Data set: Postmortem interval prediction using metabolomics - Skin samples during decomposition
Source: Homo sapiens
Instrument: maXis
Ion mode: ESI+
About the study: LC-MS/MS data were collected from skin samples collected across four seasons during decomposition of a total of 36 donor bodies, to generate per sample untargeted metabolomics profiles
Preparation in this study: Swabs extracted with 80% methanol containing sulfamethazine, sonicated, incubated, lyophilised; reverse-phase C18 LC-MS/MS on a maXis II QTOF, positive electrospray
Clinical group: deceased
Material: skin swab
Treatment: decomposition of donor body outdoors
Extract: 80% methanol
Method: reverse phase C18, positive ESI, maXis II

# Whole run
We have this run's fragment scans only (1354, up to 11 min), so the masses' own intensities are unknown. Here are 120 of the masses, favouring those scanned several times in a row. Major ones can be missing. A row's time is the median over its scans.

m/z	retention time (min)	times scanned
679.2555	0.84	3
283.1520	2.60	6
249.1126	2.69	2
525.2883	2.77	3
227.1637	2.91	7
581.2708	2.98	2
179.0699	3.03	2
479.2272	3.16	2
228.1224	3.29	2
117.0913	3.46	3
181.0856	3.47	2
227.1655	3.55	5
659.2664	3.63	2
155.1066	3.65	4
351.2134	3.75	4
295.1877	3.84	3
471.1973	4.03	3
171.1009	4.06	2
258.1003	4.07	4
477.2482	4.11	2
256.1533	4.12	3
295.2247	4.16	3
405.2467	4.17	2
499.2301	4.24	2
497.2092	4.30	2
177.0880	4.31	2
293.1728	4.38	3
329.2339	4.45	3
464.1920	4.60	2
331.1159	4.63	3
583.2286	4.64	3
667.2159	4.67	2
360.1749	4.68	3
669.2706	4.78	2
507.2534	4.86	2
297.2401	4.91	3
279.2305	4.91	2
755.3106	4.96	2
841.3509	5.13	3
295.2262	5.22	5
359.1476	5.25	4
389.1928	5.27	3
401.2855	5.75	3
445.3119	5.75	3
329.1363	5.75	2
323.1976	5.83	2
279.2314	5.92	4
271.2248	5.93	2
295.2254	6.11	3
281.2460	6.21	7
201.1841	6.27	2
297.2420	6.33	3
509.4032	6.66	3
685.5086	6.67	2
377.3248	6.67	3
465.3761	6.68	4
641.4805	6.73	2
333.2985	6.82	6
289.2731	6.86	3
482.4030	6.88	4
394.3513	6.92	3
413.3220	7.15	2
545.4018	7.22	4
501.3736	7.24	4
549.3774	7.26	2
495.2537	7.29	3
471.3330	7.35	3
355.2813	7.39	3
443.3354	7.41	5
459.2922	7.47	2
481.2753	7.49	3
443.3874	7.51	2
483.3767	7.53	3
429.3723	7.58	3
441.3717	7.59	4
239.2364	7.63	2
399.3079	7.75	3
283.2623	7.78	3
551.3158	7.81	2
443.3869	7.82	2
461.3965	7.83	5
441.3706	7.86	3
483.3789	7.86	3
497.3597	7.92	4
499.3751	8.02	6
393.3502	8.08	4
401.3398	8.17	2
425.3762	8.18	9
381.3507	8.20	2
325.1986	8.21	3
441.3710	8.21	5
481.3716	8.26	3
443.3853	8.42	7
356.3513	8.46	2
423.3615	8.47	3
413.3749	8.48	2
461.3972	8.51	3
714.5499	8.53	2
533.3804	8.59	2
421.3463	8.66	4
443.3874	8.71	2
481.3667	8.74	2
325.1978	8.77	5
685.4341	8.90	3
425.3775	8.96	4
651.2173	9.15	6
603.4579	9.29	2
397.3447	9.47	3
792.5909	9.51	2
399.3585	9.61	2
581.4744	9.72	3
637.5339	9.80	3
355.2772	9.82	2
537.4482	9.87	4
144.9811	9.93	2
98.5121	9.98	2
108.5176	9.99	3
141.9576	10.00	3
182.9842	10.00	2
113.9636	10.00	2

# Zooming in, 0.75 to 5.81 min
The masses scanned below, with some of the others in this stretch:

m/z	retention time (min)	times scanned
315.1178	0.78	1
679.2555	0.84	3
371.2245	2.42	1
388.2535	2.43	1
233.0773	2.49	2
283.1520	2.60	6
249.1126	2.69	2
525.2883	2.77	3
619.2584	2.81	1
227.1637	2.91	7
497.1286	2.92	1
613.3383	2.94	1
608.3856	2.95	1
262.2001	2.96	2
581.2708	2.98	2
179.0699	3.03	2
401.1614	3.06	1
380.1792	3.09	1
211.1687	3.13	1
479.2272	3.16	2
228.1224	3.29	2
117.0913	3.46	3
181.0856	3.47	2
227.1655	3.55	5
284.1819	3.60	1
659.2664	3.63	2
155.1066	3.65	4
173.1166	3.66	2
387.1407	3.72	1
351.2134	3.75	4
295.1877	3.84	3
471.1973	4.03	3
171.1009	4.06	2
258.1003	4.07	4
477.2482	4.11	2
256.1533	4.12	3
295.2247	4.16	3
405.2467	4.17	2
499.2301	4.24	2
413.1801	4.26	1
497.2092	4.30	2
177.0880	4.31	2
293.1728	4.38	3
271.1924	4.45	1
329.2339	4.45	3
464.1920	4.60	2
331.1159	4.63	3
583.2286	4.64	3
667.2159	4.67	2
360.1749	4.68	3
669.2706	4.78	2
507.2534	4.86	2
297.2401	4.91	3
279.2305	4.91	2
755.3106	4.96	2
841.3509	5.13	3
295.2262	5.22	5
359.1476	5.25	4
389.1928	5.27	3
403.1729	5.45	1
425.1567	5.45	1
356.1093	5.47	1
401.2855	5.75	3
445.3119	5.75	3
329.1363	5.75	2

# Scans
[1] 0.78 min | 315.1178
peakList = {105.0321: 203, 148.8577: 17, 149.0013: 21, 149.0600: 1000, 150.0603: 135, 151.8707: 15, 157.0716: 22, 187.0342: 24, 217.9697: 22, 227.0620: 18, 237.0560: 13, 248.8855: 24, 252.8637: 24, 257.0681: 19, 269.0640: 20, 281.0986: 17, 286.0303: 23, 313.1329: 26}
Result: [M+Na]+ of C16H20O5; best candidate, uncertain: 2-[2-(2-prop-2-ynoxyethoxy)ethoxy]ethyl benzoate, C#CCOCCOCCOCCOC(=O)c1ccccc1. This scan alone may not settle the call.
Peaks:
149.0600 = C9H9O2+
Possible structures for C16H20O5 [M+Na]+ (probability):
2-[2-(2-prop-2-ynoxyethoxy)ethoxy]ethyl benzoate, C#CCOCCOCCOCCOC(=O)c1ccccc1 (58%)
other (42%)

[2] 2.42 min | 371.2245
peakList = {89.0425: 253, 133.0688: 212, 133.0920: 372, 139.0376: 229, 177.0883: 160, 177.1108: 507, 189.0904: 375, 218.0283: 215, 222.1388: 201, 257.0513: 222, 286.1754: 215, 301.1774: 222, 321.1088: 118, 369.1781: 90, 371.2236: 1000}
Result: The ion is C16H35O9+. This scan alone may not settle the call.

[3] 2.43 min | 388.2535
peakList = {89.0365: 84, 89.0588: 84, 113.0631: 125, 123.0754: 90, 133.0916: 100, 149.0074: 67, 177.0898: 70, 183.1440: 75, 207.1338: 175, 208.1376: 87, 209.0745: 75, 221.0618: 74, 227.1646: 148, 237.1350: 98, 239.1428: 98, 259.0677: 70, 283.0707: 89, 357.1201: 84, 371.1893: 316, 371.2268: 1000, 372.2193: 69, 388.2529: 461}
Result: Likely Octaethylene glycol, OCCOCCOCCOCCOCCOCCOCCOCCO (C16H34O9, [M+NH4]+). This scan alone may not settle the call.
Peaks:
388.2529 = precursor
372.2193 = C15H34NO9+
371.2268 = C16H35O9+
227.1646 = C13H23O3+
177.0898 = C11H13O2+
149.0074 = C4H5O6+
89.0588 = C4H9O2+ (piece *CCOCCO)
Possible structures for C16H34O9 [M+NH4]+ (probability):
Octaethylene glycol, OCCOCCOCCOCCOCCOCCOCCOCCO (76%)
other (24%)

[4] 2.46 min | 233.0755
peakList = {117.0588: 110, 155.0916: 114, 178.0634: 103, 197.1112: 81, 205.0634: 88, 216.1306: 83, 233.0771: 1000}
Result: Tentative composition C11H14NaO4+. This scan alone may not settle the call.

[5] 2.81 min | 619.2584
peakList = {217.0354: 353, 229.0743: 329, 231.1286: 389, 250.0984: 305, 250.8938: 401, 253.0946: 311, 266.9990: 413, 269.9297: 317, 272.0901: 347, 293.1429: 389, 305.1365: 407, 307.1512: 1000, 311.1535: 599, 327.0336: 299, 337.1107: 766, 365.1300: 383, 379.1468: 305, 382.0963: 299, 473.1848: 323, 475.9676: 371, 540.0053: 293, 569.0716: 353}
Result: Ion C26H44NaO15+, likely [M+Na]+ of C26H44O15; structure open. Another ion of the same compound would help confirm this.
Peaks:
379.1468 = C12H27O13+
365.1300 = C11H25O13+
253.0946 = C9H17O8+
217.0354 = C8H9O7+

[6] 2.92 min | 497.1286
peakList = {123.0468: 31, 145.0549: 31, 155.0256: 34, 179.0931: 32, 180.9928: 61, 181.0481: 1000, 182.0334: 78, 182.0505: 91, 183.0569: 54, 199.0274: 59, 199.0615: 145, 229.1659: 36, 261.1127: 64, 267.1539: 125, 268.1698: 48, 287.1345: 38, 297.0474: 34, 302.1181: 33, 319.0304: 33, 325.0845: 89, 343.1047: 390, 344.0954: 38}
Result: Tentative composition C22H25O13+.
Peaks:
343.1047 = C15H19O9+
261.1127 = C15H17O4+
199.0615 = C9H11O5+
181.0481 = C9H9O4+

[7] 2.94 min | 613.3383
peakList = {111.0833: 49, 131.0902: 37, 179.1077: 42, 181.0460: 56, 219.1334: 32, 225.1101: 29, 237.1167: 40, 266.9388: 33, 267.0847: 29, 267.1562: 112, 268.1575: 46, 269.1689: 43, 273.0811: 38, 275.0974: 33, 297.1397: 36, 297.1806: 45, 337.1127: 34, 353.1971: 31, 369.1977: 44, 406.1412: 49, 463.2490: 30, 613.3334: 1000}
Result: Likely HO-PEG13-OH, OCCOCCOCCOCCOCCOCCOCCOCCOCCOCCOCCOCCOCCO (C26H54O14, [M+Na]+). Another ion of the same compound would help confirm this.
Peaks:
463.2490 = C20H40NaO10+
275.0974 = C8H19O10+
273.0811 = C8H17O10+
179.1077 = C11H15O2+

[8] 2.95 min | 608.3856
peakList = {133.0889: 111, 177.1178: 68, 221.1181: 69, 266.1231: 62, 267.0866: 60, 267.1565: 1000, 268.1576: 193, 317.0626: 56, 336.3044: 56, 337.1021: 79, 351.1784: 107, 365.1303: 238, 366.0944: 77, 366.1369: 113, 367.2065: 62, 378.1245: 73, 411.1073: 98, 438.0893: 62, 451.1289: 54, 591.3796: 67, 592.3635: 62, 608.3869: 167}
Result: Elutes with scan 7, and the two masses fit one molecule, C26H54O14, as [M+Na]+ there and [M+NH4]+ here. [M+NH4]+ of C26H54O14; best candidate, uncertain: HO-PEG13-OH, OCCOCCOCCOCCOCCOCCOCCOCCOCCOCCOCCOCCOCCO. This scan alone may not settle the call.
Peaks:
608.3869 = precursor
365.1303 = C11H25O13+
267.1565 = C15H23O4+
267.0866 = C13H15O6+
266.1231 = C10H20NO7+
221.1181 = C13H17O3+
Possible structures for C26H54O14 [M+NH4]+ (probability):
HO-PEG13-OH, OCCOCCOCCOCCOCCOCCOCCOCCOCCOCCOCCOCCOCCO (64%)
other (36%)

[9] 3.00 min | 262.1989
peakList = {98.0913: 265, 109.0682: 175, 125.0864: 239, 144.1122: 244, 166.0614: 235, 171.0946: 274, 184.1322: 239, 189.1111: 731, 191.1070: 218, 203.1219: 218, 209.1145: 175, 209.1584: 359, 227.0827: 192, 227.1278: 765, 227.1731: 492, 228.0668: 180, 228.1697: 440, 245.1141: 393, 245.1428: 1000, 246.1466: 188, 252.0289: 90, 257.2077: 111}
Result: The ion is C13H28NO4+. This scan alone may not settle the call. Much of the strong signal is not assigned to this ion.

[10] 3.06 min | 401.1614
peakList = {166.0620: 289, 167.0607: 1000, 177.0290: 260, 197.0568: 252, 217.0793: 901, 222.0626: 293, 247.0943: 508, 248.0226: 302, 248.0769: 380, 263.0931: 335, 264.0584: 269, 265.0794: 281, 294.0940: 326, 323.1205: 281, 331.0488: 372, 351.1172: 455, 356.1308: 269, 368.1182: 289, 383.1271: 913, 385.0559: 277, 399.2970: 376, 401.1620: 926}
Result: Tentative composition C22H25O7+. This scan alone may not settle the call. Much of the strong signal is not assigned to this ion.

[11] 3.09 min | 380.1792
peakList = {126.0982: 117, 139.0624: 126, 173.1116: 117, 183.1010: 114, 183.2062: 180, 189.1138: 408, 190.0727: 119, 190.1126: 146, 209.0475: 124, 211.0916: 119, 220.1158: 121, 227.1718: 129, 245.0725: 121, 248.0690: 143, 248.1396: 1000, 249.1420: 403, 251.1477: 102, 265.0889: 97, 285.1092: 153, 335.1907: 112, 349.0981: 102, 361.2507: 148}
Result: [M+H]+ of C18H25N3O6; best candidate, uncertain: CCCCCC(=O)Cc1cnc2ccn(C3OC(CO)C(O)C3O)c(=O)n12. This scan alone may not settle the call.
Peaks:
265.0889 = C17H13O3+
248.1396 = C13H18N3O2+
220.1158 = C9H18NO5+
211.0916 = C6H15N2O6+
190.0727 = C7H12NO5+
189.1138 = C9H17O4+
183.1010 = C10H15O3+
Possible structures for C18H25N3O6 [M+H]+ (probability):
CCCCCC(=O)Cc1cnc2ccn(C3OC(CO)C(O)C3O)c(=O)n12 (56%)
other (44%)

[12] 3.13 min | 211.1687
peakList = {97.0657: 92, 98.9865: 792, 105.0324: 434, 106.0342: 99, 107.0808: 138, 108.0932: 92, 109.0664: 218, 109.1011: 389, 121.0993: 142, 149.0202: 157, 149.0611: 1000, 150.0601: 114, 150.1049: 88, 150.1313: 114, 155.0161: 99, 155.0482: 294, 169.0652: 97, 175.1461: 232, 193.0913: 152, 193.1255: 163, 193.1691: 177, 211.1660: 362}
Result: The ion is C13H23O2+. This scan alone may not settle the call. Much of the strong signal is not assigned to this ion.

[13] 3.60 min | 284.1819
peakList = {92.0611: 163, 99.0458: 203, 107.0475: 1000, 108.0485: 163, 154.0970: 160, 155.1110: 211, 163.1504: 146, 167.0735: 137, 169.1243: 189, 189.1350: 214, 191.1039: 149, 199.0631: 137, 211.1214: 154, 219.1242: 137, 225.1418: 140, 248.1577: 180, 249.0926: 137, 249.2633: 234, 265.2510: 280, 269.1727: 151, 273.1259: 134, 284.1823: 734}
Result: Tentative composition C15H26NO4+. This scan alone may not settle the call.

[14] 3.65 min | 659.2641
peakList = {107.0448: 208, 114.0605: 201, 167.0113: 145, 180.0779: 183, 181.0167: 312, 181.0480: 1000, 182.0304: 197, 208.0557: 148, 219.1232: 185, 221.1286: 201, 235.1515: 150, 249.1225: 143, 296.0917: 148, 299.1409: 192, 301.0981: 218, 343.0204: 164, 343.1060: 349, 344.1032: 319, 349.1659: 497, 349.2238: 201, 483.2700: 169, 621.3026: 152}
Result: Ion C34H43O13+, likely [M+H]+ of C34H42O13; structure open. This scan alone may not settle the call.
Peaks:
483.2700 = C29H39O6+
349.2238 = C17H33O7+
349.1659 = C19H25O6+
343.1060 = C15H19O9+
301.0981 = C24H13+
299.1409 = C22H19O+
235.1515 = C11H23O5+
219.1232 = C10H19O5+
181.0480 = C9H9O4+
Possible structures for C34H42O13 [M+H]+ (probability):
COc1cc(C(=O)OCC2OC(OC(CCc3ccc(O)cc3)CC(O)CCc3ccc(O)cc3)C(O)C(O)C2O)cc(OC)c1O (in silico) (14%)
other (86%)

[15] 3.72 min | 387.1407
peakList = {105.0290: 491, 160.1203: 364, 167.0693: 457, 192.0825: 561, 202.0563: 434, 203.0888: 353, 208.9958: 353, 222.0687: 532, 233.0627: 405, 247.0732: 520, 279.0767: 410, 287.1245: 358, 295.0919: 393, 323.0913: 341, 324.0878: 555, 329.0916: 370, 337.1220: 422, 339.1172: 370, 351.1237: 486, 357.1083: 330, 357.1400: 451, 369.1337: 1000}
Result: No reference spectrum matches. No formula scored well. Neutral losses: H2O to 369.1337, 2 H2O to 351.1237.

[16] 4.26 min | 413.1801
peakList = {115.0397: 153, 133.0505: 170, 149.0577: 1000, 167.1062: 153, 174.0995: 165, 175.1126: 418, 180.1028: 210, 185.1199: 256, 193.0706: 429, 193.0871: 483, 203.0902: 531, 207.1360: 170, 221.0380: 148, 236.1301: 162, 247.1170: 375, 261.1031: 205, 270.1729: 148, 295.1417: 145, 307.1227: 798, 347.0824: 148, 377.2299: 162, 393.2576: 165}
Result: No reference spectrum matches. Tentative formulas, best first: C21H25N4O5+ 0.14.

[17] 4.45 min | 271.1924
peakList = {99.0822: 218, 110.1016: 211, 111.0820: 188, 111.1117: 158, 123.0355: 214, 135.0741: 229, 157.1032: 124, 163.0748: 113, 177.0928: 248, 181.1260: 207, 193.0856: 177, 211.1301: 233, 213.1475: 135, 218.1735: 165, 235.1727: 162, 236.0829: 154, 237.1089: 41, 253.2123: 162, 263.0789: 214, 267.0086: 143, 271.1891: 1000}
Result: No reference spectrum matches. No formula scored well. Neutral losses: 2 H2O to 235.1727. By mass alone: 111.0820 C7H11O+, 99.0822 C6H11O+.

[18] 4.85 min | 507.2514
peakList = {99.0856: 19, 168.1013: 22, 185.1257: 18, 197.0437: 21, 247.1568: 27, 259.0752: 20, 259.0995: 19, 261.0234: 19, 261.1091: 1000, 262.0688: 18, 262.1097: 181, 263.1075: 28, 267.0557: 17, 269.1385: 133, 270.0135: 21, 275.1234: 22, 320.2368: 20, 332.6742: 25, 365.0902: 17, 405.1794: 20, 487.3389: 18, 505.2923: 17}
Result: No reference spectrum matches. No formula scored well.

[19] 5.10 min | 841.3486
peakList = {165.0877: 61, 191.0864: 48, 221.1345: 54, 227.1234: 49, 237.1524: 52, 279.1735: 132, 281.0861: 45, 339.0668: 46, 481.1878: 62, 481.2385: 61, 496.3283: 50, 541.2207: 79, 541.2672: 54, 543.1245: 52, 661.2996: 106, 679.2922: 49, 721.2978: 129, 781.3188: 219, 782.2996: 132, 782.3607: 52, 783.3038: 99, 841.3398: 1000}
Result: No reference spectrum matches. No formula scored well. Neutral losses: C6H10O5 to 679.2922.

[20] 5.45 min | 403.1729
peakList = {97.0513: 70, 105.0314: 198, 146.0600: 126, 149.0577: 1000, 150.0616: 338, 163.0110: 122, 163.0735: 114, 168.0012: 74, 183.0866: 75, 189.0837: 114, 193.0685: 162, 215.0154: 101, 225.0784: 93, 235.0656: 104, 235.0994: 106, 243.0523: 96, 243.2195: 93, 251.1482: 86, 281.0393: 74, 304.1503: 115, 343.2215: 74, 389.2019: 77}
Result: Tentative composition C22H27O7+. This scan alone may not settle the call. Much of the strong signal is not assigned to this ion.

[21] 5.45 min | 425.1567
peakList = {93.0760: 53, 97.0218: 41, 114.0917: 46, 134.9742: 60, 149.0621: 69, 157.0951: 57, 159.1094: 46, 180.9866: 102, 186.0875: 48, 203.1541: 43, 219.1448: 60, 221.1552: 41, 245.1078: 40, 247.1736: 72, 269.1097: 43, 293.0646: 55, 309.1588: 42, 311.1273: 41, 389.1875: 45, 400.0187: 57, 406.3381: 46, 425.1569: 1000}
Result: Tentative composition C22H26NaO7+. Another ion of the same compound would help confirm this.

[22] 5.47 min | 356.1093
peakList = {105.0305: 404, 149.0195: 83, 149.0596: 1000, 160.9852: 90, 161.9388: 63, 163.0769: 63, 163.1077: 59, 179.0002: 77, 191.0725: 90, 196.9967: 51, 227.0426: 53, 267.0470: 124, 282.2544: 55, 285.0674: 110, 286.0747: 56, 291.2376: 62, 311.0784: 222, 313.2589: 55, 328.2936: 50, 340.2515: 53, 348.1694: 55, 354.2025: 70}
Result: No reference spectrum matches. Tentative formulas, best first: C15H19FN3O4S+ 0.46.

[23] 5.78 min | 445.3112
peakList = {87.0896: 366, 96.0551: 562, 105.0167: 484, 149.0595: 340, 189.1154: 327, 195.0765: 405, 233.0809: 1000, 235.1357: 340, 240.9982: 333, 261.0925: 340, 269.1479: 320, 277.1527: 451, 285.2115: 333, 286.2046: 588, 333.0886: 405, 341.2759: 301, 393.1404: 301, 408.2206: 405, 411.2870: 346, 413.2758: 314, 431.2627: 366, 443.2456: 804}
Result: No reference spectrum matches. No formula scored well. By mass alone: 105.0167 C3H5O4+.

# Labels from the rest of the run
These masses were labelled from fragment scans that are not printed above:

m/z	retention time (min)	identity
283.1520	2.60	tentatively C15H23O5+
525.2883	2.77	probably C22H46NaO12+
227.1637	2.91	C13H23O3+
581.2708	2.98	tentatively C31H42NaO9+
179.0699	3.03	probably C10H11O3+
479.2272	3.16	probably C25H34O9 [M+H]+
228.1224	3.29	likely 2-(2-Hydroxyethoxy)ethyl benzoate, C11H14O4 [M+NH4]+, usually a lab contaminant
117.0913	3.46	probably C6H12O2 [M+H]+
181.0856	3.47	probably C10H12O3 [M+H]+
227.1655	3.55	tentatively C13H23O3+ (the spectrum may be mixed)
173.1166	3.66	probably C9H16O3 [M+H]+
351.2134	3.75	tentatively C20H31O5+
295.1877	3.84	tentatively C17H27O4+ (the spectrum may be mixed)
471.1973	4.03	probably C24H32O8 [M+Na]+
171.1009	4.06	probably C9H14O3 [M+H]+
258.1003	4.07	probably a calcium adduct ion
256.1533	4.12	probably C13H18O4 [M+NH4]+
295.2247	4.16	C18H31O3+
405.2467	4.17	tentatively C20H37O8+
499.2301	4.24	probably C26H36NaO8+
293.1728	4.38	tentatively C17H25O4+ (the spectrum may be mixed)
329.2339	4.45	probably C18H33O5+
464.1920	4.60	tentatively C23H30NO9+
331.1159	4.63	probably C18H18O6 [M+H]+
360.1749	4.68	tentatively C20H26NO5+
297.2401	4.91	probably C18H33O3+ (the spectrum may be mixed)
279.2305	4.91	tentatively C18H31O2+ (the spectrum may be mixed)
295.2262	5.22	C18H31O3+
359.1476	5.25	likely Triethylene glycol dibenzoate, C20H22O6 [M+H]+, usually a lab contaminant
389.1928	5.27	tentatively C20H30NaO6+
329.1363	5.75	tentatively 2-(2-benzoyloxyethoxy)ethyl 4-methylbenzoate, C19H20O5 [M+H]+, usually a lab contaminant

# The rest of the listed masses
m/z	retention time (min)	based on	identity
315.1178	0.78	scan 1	tentatively 2-[2-(2-prop-2-ynoxyethoxy)ethoxy]ethyl benzoate, C16H20O5 [M+Na]+, usually a lab contaminant
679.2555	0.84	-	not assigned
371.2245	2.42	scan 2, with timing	probably [M+H]+ of the molecule that gives 388.2535 (likely Octaethylene glycol), usually a lab contaminant
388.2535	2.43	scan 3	likely Octaethylene glycol, C16H34O9 [M+NH4]+, usually a lab contaminant
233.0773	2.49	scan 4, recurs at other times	tentatively C11H14NaO4+ (perhaps background, or a peak's tail)
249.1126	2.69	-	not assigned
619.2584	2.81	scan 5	probably C26H44O15 [M+Na]+
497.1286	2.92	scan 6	tentatively C22H25O13+
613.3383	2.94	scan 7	likely HO-PEG13-OH, C26H54O14 [M+Na]+, usually a lab contaminant
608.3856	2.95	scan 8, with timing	probably [M+NH4]+ of the molecule that gives 613.3383 (likely HO-PEG13-OH), usually a lab contaminant
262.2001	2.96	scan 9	probably C13H28NO4+ (the spectrum may be mixed)
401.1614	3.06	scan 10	tentatively C22H25O7+ (the spectrum may be mixed)
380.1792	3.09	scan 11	tentatively CCCCCC(=O)Cc1cnc2ccn(C3OC(CO)C(O)C3O)c(=O)n12, C18H25N3O6 [M+H]+
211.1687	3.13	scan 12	probably C13H23O2+ (the spectrum may be mixed)
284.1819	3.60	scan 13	tentatively C15H26NO4+
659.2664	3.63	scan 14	probably C34H42O13 [M+H]+
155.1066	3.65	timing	probably [M+H-H2O]+ of the molecule that gives 173.1166 (C9H16O3)
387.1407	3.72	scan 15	not assigned
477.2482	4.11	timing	probably [2M+H]+ of the molecule that gives 256.1533 (C13H18O4)
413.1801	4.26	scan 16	not assigned
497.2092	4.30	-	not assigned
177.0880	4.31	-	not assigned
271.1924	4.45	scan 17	not assigned
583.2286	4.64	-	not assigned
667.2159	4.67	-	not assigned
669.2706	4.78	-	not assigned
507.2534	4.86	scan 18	not assigned
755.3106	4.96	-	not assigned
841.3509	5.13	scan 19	not assigned
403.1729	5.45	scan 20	tentatively C22H27O7+ (the spectrum may be mixed)
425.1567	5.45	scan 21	tentatively C22H26NaO7+
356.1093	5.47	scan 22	not assigned
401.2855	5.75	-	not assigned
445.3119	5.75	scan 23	not assigned

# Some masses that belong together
- At 2.43 min, 2 masses probably come from one molecule, likely Octaethylene glycol (C16H34O9), usually a lab contaminant: 388.2535 [M+NH4]+ and 371.2245 [M+H]+.
- At 2.94 min, 2 masses probably come from one molecule, likely HO-PEG13-OH (C26H54O14), usually a lab contaminant: 613.3383 [M+Na]+ and 608.3856 [M+NH4]+.
- At 3.66 min, 2 masses probably come from one molecule, C9H16O3: 173.1166 [M+H]+ and 155.1066 [M+H-H2O]+.
- At 4.12 min, 2 masses probably come from one molecule, C13H18O4: 256.1533 [M+NH4]+ and 477.2482 [2M+H]+.